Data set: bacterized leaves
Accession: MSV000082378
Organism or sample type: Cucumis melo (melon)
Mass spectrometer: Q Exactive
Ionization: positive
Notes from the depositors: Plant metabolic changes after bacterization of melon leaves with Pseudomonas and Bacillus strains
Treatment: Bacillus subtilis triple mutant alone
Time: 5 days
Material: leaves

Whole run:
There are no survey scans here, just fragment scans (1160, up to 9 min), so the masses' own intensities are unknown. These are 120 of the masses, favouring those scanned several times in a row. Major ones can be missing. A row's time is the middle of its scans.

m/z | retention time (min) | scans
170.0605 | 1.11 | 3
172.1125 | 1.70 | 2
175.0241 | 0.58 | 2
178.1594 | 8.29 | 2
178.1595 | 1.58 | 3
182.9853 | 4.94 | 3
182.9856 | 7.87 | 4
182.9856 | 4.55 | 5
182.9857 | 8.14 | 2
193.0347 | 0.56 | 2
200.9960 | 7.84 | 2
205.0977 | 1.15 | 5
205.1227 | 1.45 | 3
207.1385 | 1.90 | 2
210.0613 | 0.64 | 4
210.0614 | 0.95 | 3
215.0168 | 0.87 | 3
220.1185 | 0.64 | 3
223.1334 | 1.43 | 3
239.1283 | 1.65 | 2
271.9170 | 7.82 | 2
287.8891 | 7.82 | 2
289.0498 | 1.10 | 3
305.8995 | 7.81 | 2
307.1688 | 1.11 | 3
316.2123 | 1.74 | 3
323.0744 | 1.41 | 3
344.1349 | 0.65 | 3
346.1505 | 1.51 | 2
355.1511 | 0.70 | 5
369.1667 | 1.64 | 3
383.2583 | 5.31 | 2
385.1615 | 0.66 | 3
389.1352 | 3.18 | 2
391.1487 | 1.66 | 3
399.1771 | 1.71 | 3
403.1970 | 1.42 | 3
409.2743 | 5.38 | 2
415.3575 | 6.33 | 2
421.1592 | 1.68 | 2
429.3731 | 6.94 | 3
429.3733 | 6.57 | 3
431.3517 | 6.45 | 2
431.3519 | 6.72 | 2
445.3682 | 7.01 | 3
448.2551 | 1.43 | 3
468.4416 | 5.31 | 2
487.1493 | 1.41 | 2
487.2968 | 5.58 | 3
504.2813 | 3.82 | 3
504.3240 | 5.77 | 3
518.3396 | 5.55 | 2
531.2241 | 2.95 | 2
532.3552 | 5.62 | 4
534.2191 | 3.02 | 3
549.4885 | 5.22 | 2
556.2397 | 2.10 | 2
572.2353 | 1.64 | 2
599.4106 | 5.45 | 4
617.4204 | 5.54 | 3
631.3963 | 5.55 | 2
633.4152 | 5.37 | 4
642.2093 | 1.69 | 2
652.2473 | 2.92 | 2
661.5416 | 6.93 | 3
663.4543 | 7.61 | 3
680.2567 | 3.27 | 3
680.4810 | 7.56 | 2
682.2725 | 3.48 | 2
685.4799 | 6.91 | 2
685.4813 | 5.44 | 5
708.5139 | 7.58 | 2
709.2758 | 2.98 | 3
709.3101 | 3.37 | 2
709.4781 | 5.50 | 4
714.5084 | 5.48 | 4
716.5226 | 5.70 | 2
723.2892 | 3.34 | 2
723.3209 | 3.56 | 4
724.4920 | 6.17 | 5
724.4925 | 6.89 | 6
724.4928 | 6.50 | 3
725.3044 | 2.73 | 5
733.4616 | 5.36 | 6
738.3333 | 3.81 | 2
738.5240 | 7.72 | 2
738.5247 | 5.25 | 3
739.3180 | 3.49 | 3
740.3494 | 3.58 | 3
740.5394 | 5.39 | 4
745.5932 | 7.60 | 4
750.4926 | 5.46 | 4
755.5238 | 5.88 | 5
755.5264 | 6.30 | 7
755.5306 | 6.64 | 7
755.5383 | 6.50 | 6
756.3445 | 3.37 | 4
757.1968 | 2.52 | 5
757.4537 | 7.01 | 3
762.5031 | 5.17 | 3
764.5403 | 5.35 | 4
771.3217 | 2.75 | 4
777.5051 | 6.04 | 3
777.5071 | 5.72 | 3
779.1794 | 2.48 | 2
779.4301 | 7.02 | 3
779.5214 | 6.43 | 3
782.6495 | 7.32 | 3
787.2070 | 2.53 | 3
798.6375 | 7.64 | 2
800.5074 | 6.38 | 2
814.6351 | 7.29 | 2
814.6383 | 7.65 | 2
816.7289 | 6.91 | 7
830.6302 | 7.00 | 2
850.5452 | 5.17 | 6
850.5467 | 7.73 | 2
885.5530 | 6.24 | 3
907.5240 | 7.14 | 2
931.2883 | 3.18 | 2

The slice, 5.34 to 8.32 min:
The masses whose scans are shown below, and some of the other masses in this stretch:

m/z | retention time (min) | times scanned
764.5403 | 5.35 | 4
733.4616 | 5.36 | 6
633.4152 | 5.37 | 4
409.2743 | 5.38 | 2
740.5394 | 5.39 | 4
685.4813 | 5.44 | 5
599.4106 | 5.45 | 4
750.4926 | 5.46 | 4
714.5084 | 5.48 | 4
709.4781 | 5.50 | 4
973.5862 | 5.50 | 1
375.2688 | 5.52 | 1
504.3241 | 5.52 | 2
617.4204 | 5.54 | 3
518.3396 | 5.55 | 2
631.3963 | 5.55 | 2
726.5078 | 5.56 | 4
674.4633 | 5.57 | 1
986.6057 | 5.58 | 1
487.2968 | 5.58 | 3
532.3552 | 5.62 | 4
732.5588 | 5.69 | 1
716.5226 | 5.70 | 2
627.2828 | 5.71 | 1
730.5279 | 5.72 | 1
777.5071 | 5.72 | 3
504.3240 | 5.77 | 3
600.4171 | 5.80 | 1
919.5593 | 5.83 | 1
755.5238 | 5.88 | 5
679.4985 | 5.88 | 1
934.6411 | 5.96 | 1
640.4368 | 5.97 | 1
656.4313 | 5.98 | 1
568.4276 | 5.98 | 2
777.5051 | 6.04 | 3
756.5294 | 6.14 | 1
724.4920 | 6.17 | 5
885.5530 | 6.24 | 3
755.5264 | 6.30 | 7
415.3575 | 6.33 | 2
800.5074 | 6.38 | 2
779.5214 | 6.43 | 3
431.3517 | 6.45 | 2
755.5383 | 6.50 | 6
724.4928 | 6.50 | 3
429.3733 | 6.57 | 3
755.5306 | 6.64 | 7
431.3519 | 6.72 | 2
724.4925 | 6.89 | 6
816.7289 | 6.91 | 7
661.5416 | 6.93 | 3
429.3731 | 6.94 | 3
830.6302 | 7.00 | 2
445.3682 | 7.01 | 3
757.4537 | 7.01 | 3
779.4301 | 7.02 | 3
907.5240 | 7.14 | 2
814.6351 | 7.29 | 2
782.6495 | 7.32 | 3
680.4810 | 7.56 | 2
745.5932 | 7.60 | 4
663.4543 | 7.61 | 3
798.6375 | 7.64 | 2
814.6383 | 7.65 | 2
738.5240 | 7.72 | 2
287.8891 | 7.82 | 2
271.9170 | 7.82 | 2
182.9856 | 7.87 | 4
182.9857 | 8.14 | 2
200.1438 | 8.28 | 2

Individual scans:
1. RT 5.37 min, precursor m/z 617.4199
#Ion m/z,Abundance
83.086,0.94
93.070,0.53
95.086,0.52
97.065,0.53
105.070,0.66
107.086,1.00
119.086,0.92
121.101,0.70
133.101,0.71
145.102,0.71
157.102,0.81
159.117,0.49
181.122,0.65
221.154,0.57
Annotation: Ion formula probably C40H57O5+. (p = 0.81).
Annotated peaks: 83.086 = C6H11+; 93.070 = C7H9+; 95.086 = C7H11+; 97.065 = C6H9O+; 105.070 = C8H9+; 107.086 = C8H11+; 119.086 = C9H11+; 121.101 = C9H13+; 133.101 = C10H13+; 145.102 = C11H13+; 157.102 = C12H13+; 159.117 = C12H15+; 181.122 = C11H17O2+; 221.154 = C14H21O2+

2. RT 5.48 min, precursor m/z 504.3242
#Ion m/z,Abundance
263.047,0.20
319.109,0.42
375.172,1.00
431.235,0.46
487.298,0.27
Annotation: Tentatively CC(C)(C)c1cc2c(c(C(C)(C)C)c1)OP(=O)(O)Oc1c(cc(C(C)(C)C)cc1C(C)(C)C)C2 (C29H43O4P, [M+NH4]+). (p = 0.63).
Chance of each structure for C29H43O4P [M+NH4]+: CC(C)(C)c1cc2c(c(C(C)(C)C)c1)OP(=O)(O)Oc1c(cc(C(C)(C)C)cc1C(C)(C)C)C2: 63%; not listed: 37%
Annotated peaks: 263.047 = C13H12O4P+; 319.109 = C17H20O4P+ (loss of C12H27N); 375.172 = C21H28O4P+ (loss of C8H19N); 431.235 = C25H36O4P+ (loss of C4H11N); 487.298 = C29H44O4P+ (loss of NH3)

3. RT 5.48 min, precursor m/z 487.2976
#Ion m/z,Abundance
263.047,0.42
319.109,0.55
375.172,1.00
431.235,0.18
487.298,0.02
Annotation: Appears at about the same time as scan 2, and together they fit one molecule, C29H43O4P, as [M+NH4]+ there and [M+H]+ here. Tentatively CC(C)(C)c1cc2c(c(C(C)(C)C)c1)OP(=O)(O)Oc1c(cc(C(C)(C)C)cc1C(C)(C)C)C2 (C29H43O4P, [M+H]+). (p = 0.54).
Chance of each structure for C29H43O4P [M+H]+: CC(C)(C)c1cc2c(c(C(C)(C)C)c1)OP(=O)(O)Oc1c(cc(C(C)(C)C)cc1C(C)(C)C)C2: 54%; CC(C)(C)c1ccc2c(C(C)(C)C)c1Cc1c(C(C)(C)C)ccc(c1C(C)(C)C)OP(=O)(O)O2: 4%; COP1(=O)Oc2c(cc(C(C)(C)C)cc2C(C)(C)C)-c2cc(C(C)(C)C)cc(C(C)(C)C)c2O1: 4%; CC(C)(C)c1cc2c(c(C(C)(C)C)c1)Cc1c(cc(C(C)(C)C)cc1C(C)(C)C)OP(=O)(O)O2: 4%; not listed: 34%
Annotated peaks: 263.047 = C13H12O4P+; 319.109 = C17H20O4P+ (loss of C12H24); 375.172 = C21H28O4P+ (loss of C8H16); 431.235 = C25H36O4P+ (loss of C4H8); 487.298 = C29H44O4P+ precursor

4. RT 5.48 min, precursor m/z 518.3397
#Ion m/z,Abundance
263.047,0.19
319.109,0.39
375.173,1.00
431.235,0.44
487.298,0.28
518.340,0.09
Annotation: Mass differences fit CH5N to 487.298. Formula candidates: C30H49NO4P+, score 0.36. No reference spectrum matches.

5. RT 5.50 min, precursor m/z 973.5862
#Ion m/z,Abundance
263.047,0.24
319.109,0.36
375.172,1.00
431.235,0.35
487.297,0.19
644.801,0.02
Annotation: Appears at about the same time as scan 2, and together they fit one molecule, C29H43O4P, as [M+NH4]+ there and [2M+H]+ here. That would make the ion C58H87O8P2+.
Annotated peaks: 263.047 = C13H12O4P+; 319.109 = C17H20O4P+; 375.172 = C21H28O4P+

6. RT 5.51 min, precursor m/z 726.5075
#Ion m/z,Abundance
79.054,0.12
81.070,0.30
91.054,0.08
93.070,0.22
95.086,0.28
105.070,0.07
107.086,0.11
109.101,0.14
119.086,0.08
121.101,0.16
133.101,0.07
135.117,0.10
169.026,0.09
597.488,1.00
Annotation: [M+NH4]+ of C40H69O8P; a weak lead is CCC=CCC=CCC=CCCCCCCCC(=O)OC(COC(=O)CCCCCCCC=CCC=CCCCCC)COP(=O)(O)OC or something close to it. (p = 0.66).
Annotated peaks: 79.054 = C6H7+; 81.070 = C6H9+; 91.054 = C7H7+; 93.070 = C7H9+; 95.086 = C7H11+; 105.070 = C8H9+; 107.086 = C8H11+; 109.101 = C8H13+; 119.086 = C9H11+; 121.101 = C9H13+; 133.101 = C10H13+; 135.117 = C10H15+; 169.026 = C4H10O5P+

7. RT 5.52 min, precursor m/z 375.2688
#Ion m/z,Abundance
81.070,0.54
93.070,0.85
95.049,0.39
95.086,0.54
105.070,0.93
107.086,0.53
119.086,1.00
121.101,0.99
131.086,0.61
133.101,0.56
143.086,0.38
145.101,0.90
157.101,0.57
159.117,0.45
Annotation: Ion formula probably C27H35O+. (p = 0.74).
Chance of each structure: 3-hydroxy-10'-apo-alpha-carotenal, CC(C=CC=O)=CC=CC=C(C)C=CC=C(C)C=CC1C(C)=CC(O)CC1(C)C as [M+H-H2O]+: 13%; CC(C=CC=O)=CC=CC=C(C)C=CC=C(C)C=CC1C(C)=CC=CC1(C)C as [M+H]+ (in silico): 9%; not listed: 78%
Annotated peaks: 81.070 = C6H9+; 93.070 = C7H9+; 95.049 = C6H7O+; 95.086 = C7H11+; 105.070 = C8H9+; 107.086 = C8H11+; 119.086 = C9H11+; 121.101 = C9H13+; 131.086 = C10H11+; 133.101 = C10H13+; 143.086 = C11H11+; 145.101 = C11H13+; 157.101 = C12H13+; 159.117 = C12H15+

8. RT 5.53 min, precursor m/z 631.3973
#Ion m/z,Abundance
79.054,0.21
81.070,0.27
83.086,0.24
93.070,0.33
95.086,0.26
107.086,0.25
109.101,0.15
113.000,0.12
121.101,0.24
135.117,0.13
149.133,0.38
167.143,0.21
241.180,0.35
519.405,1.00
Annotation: Fragments with one fitting formula: 149.133 C11H17+, 135.117 C10H15+, 121.101 C9H13+, 109.101 C8H13+, 107.086 C8H11+, 95.086 C7H11+, 93.070 C7H9+, 83.086 C6H11+, 81.070 C6H9+, 79.054 C6H7+. Formula candidates: C33H60O9P+, score 0.33; C35H55N2O8+, score 0.20. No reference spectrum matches.

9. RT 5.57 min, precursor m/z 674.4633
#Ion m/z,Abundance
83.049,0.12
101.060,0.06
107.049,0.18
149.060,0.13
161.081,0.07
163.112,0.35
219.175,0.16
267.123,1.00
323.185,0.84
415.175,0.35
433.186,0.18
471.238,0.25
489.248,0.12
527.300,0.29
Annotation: Likely CC(C)(C)c1cc(CCC(=O)OCC(CO)(CO)COC(=O)CCc2cc(C(C)(C)C)c(O)c(C(C)(C)C)c2)cc(C(C)(C)C)c1O (C39H60O8, [M+NH4]+). (p = 0.77).
Chance of each structure for C39H60O8 [M+NH4]+: CC(C)(C)c1cc(CCC(=O)OCC(CO)(CO)COC(=O)CCc2cc(C(C)(C)C)c(O)c(C(C)(C)C)c2)cc(C(C)(C)C)c1O: 77%; not listed: 23%
Annotated peaks: 83.049 = C5H7O+; 101.060 = C5H9O2+; 107.049 = C7H7O+ hydroxybenzyl; 149.060 = C9H9O2+; 161.081 = C7H13O4+; 163.112 = C11H15O+; 219.175 = C15H23O+ from *Cc1cc(C(C)(C)C)c(O)c(C(C)(C)C)c1; 267.123 = C14H19O5+; 323.185 = C18H27O5+; 433.186 = C23H29O8+; 489.248 = C27H37O8+ (loss of C12H27N)

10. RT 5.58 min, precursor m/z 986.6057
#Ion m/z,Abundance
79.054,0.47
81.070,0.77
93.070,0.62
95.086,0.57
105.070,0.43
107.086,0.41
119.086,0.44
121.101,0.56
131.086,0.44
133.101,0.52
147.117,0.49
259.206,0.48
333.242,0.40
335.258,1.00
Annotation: Fragments with one fitting formula: 147.117 C11H15+, 133.101 C10H13+, 131.086 C10H11+, 121.101 C9H13+, 119.086 C9H11+, 107.086 C8H11+, 105.070 C8H9+, 95.086 C7H11+, 93.070 C7H9+, 81.070 C6H9+, 79.054 C6H7+. Formula: undetermined. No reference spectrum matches.

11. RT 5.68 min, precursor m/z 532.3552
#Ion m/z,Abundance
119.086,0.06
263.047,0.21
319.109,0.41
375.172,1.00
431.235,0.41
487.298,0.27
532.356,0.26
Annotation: Mass differences fit C2H7N to 487.298. Fragments with one fitting formula: 119.086 C9H11+. Formula candidates: C31H51NO4P+, score 0.33. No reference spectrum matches.

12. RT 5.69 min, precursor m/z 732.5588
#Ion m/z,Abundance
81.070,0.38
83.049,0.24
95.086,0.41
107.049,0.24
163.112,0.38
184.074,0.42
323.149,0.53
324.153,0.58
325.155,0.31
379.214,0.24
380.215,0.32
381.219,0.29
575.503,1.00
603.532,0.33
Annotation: Ion formula probably C40H79NO8P+. This scan alone may not settle the call. (p = 0.88).
Annotated peaks: 81.070 = C6H9+; 83.049 = C5H7O+; 95.086 = C7H11+; 107.049 = C7H7O+; 163.112 = C11H15O+; 184.074 = C5H15NO4P+; 325.155 = C17H26O4P+; 381.219 = C21H34O4P+; 575.503 = C37H67O4+

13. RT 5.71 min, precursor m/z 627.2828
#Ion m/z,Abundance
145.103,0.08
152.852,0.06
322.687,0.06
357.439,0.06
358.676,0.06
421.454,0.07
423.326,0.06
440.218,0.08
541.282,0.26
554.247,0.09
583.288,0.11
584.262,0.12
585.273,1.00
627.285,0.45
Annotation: C35H39N4O7+; most likely C35H38N4O7 as [M+H]+. No structure assigned. This scan alone may not settle the call. (p = 0.85).
Chance of each structure for C35H38N4O7 [M+H]+: CCC1c2cc3[nH]c4c(c3C)C(=O)C(O)(C(=O)OC)c4c3nc(cc4[nH]c(cc(n2)C1C)c(C(C)=O)c4C)C(C)C3CCC(=O)O: 31%; not listed: 69%
Annotated peaks: 440.218 = C24H30N3O5+ (loss of C11H9NO2); 541.282 = C32H37N4O4+ (loss of C3H2O3); 584.262 = C33H36N4O6+•; 585.273 = C33H37N4O6+ (loss of C2H2O); 627.285 = C35H39N4O7+ precursor

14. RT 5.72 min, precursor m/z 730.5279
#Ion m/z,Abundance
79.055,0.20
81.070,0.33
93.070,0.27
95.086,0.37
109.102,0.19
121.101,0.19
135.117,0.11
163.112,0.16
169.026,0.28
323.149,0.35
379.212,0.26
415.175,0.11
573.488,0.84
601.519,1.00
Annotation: Formula candidates: C43H72NO8+, score 0.73. If right, neutral C43H71NO8, [M+H]+. If C43H72NO8+: assigned ions: 601.519 C39H69O4+, 573.488 C37H65O4+, 379.212 C21H31O6+, 323.149 C17H23O6+, 163.112 C11H15O+, 135.117 C10H15+, 121.101 C9H13+, 109.102 C8H13+, 95.086 C7H11+, 93.070 C7H9+, 81.070 C6H9+, 79.055 C6H7+. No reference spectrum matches.

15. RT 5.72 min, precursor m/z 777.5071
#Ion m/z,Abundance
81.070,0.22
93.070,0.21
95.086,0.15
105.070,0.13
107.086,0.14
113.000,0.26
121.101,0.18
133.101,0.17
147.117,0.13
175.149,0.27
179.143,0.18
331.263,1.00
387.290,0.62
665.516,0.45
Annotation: Fragments with one fitting formula: 147.117 C11H15+, 133.101 C10H13+, 121.101 C9H13+, 107.086 C8H11+, 105.070 C8H9+, 95.086 C7H11+, 93.070 C7H9+, 81.070 C6H9+. Formula: undetermined. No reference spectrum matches.

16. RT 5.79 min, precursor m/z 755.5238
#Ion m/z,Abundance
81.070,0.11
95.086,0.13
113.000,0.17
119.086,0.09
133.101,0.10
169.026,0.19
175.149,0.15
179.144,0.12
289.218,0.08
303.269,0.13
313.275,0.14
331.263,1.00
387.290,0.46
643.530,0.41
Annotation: Fragments with one fitting formula: 133.101 C10H13+, 119.086 C9H11+, 95.086 C7H11+, 81.070 C6H9+. Formula candidates: C42H76O9P+, score 0.48. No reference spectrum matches.

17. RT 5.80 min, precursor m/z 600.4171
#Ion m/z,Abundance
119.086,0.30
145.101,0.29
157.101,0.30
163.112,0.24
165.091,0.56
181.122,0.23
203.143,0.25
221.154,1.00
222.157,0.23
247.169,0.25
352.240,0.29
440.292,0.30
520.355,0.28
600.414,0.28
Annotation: Fragments with one fitting formula: 157.101 C12H13+, 145.101 C11H13+, 119.086 C9H11+. Formula: undetermined. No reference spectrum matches.

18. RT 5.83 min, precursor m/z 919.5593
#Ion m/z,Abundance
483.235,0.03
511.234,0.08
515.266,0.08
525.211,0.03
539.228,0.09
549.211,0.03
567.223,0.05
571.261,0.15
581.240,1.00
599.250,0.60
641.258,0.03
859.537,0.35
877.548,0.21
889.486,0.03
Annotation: Ion formula probably C55H75N4O8+. (p = 0.63).
Annotated peaks: 539.228 = C31H31N4O5+; 567.223 = C32H31N4O6+; 571.261 = C37H35N2O4+; 581.240 = C33H33N4O6+; 599.250 = C33H35N4O7+; 859.537 = C53H71N4O6+ (loss of C2H4O2); 877.548 = C53H73N4O7+ (loss of C2H2O)

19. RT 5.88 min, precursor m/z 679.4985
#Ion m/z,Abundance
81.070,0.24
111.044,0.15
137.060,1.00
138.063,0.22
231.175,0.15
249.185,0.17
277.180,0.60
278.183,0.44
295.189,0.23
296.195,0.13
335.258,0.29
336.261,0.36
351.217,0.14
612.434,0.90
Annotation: C39H68NO8+; most likely C39H64O8 as [M+NH4]+. No structure assigned. What was isolated is the M+1 isotope of that ion. (p = 0.74)

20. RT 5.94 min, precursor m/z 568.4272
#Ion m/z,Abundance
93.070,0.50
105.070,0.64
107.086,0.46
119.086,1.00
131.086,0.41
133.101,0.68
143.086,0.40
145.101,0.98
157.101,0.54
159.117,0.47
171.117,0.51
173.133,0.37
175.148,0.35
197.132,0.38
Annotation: Fragments with one fitting formula: 173.133 C13H17+, 171.117 C13H15+, 159.117 C12H15+, 157.101 C12H13+, 145.101 C11H13+, 143.086 C11H11+, 133.101 C10H13+, 131.086 C10H11+, 119.086 C9H11+, 107.086 C8H11+, 105.070 C8H9+, 93.070 C7H9+. Formula candidates: C38H54N3O+, score 0.15. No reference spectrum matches.

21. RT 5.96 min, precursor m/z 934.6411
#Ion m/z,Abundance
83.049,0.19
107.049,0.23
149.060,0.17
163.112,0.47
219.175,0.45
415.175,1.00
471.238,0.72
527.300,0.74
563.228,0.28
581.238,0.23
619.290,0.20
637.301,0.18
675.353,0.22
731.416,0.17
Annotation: Likely CC(C)(C)c1cc(CCC(=O)OCC(CO)(COC(=O)CCc2cc(C(C)(C)C)c(O)c(C(C)(C)C)c2)COC(=O)CCc2cc(C(C)(C)C)c(O)c(C(C)(C)C)c2)cc(C(C)(C)C)c1O (C56H84O10, [M+NH4]+). (p = 0.75).
Chance of each structure for C56H84O10 [M+NH4]+: CC(C)(C)c1cc(CCC(=O)OCC(CO)(COC(=O)CCc2cc(C(C)(C)C)c(O)c(C(C)(C)C)c2)COC(=O)CCc2cc(C(C)(C)C)c(O)c(C(C)(C)C)c2)cc(C(C)(C)C)c1O: 75%; not listed: 25%
Annotated peaks: 83.049 = C5H7O+; 107.049 = C7H7O+ hydroxybenzyl; 149.060 = C9H9O2+; 163.112 = C11H15O+; 219.175 = C15H23O+ from *Cc1cc(C(C)(C)C)c(O)c(C(C)(C)C)c1; 415.175 = C23H27O7+; 471.238 = C27H35O7+; 527.300 = C31H43O7+; 581.238 = C32H37O10+; 637.301 = C36H45O10+

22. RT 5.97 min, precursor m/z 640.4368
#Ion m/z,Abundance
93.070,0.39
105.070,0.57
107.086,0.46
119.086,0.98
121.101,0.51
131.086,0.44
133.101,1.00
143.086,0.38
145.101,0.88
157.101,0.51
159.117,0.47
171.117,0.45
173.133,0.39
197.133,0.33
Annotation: Ion formula probably C42H58NO4+. (p = 0.72).
Annotated peaks: 93.070 = C7H9+; 105.070 = C8H9+; 107.086 = C8H11+; 119.086 = C9H11+; 121.101 = C9H13+; 131.086 = C10H11+; 133.101 = C10H13+; 143.086 = C11H11+; 145.101 = C11H13+; 157.101 = C12H13+; 159.117 = C12H15+; 171.117 = C13H15+; 173.133 = C13H17+; 197.133 = C15H17+

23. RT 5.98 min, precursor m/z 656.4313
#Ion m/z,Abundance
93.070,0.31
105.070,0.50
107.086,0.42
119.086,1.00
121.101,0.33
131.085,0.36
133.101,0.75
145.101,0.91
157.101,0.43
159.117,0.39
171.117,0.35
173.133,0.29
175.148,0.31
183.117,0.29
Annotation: Fragments with one fitting formula: 173.133 C13H17+, 171.117 C13H15+, 159.117 C12H15+, 157.101 C12H13+, 145.101 C11H13+, 133.101 C10H13+, 131.085 C10H11+, 121.101 C9H13+, 119.086 C9H11+, 107.086 C8H11+, 105.070 C8H9+, 93.070 C7H9+. Formula candidates: C42H58NO5+, score 0.45. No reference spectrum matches.

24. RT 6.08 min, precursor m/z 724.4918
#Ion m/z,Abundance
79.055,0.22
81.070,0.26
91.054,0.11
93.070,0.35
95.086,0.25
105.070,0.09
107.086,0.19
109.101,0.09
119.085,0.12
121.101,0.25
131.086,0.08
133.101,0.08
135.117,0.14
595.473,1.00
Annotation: Ion formula probably C38H72NNaO8P+. This ion alone may not settle the call. (p = 0.88).
Annotated peaks: 79.055 = C6H7+; 81.070 = C6H9+; 91.054 = C7H7+; 93.070 = C7H9+; 95.086 = C7H11+; 105.070 = C8H9+; 107.086 = C8H11+; 109.101 = C8H13+; 119.085 = C9H11+; 121.101 = C9H13+; 131.086 = C10H11+; 133.101 = C10H13+; 135.117 = C10H15+

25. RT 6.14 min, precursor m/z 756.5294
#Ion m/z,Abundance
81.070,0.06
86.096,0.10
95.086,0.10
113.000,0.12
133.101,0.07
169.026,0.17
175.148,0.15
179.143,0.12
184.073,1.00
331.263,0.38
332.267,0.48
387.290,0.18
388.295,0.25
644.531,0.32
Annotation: Fragments with one fitting formula: 133.101 C10H13+, 95.086 C7H11+, 86.096 C5H12N+, 81.070 C6H9+. Formula: undetermined. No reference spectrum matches.

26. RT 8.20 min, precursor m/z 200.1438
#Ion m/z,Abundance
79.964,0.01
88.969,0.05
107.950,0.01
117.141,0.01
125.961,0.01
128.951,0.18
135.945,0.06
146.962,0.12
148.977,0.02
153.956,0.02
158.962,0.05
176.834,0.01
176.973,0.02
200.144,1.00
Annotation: Likely inorganic or metal-containing ion. (p = 0.80)

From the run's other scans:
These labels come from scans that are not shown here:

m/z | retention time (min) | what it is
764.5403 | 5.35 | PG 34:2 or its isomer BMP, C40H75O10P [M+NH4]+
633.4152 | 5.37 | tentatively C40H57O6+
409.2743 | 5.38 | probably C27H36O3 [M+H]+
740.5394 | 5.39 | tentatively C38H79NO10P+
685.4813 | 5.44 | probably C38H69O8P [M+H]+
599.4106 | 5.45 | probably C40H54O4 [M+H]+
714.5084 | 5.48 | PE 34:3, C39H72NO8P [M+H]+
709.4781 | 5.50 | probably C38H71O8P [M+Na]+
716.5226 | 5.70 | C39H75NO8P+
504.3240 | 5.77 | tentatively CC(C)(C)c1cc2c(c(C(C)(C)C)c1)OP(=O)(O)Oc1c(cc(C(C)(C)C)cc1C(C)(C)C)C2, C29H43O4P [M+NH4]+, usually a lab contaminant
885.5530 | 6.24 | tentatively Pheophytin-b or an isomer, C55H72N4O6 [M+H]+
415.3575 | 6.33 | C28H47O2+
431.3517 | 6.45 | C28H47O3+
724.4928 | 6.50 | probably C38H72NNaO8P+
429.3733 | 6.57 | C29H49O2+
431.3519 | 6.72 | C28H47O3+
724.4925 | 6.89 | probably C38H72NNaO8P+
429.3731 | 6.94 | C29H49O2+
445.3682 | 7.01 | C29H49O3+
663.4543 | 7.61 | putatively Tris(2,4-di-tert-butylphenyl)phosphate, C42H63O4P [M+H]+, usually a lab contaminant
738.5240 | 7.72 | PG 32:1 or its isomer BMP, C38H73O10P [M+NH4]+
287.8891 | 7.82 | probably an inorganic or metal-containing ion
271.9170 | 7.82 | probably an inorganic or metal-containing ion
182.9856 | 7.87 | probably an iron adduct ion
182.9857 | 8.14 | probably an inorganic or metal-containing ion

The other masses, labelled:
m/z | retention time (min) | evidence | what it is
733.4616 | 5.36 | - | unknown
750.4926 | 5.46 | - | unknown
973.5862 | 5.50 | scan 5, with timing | probably [2M+H]+ of the molecule that gives 487.2968 (C29H43O4P), usually a lab contaminant
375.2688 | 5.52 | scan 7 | tentatively C27H35O+
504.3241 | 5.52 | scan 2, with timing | probably [M+NH4]+ of the molecule that gives 487.2968 (C29H43O4P), usually a lab contaminant
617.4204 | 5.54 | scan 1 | tentatively C40H57O5+
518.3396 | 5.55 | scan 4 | unknown
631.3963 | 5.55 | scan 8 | unknown
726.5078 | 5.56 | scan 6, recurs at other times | tentatively CCC=CCC=CCC=CCCCCCCCC(=O)OC(COC(=O)CCCCCCCC=CCC=CCCCCC)COP(=O)(O)OC or an isomer, C40H69O8P [M+NH4]+ (perhaps background, or a peak's tail)
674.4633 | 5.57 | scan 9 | likely CC(C)(C)c1cc(CCC(=O)OCC(CO)(CO)COC(=O)CCc2cc(C(C)(C)C)c(O)c(C(C)(C)C)c2)cc(C(C)(C)C)c1O, C39H60O8 [M+NH4]+, usually a lab contaminant
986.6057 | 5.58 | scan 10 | unknown
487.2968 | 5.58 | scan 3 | tentatively CC(C)(C)c1cc2c(c(C(C)(C)C)c1)OP(=O)(O)Oc1c(cc(C(C)(C)C)cc1C(C)(C)C)C2, C29H43O4P [M+H]+, usually a lab contaminant
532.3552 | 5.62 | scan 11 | unknown
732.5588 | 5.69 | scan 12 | tentatively C40H79NO8P+
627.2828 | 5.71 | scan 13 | probably C35H38N4O7 [M+H]+
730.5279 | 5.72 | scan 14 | unknown
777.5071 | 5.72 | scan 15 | unknown
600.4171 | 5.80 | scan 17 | unknown
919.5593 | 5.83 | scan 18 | tentatively C55H75N4O8+
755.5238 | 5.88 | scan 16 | unknown
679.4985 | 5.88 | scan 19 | perhaps an isotope peak of C39H68NO8+
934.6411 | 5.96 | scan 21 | likely CC(C)(C)c1cc(CCC(=O)OCC(CO)(COC(=O)CCc2cc(C(C)(C)C)c(O)c(C(C)(C)C)c2)COC(=O)CCc2cc(C(C)(C)C)c(O)c(C(C)(C)C)c2)cc(C(C)(C)C)c1O, C56H84O10 [M+NH4]+, usually a lab contaminant
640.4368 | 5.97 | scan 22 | tentatively C42H58NO4+
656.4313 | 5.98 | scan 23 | unknown
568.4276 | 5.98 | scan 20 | unknown
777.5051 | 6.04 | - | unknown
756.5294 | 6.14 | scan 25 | unknown
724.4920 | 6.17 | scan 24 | tentatively C38H72NNaO8P+
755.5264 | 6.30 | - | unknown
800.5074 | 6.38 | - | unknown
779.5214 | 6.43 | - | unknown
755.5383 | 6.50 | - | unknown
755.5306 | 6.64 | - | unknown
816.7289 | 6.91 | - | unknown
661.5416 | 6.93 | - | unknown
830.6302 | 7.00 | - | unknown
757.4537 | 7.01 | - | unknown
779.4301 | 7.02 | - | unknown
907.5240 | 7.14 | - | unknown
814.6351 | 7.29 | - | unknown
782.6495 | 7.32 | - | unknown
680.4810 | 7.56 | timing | probably [M+NH4]+ of the molecule that gives 663.4543 (putatively Tris(2,4-di-tert-butylphenyl)phosphate), usually a lab contaminant
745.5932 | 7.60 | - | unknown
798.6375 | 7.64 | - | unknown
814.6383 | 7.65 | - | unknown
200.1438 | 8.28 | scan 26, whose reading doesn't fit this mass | unknown

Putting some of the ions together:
- At 5.58 min, 3 masses probably come from one molecule, tentatively CC(C)(C)c1cc2c(c(C(C)(C)C)c1)OP(=O)(O)Oc1c(cc(C(C)(C)C)cc1C(C)(C)C)C2 (C29H43O4P), usually a lab contaminant: 487.2968 [M+H]+, 504.3241 [M+NH4]+ and 973.5862 [2M+H]+.
- At 7.61 min, 2 masses probably come from one molecule, putatively Tris(2,4-di-tert-butylphenyl)phosphate (C42H63O4P), usually a lab contaminant: 663.4543 [M+H]+ and 680.4810 [M+NH4]+.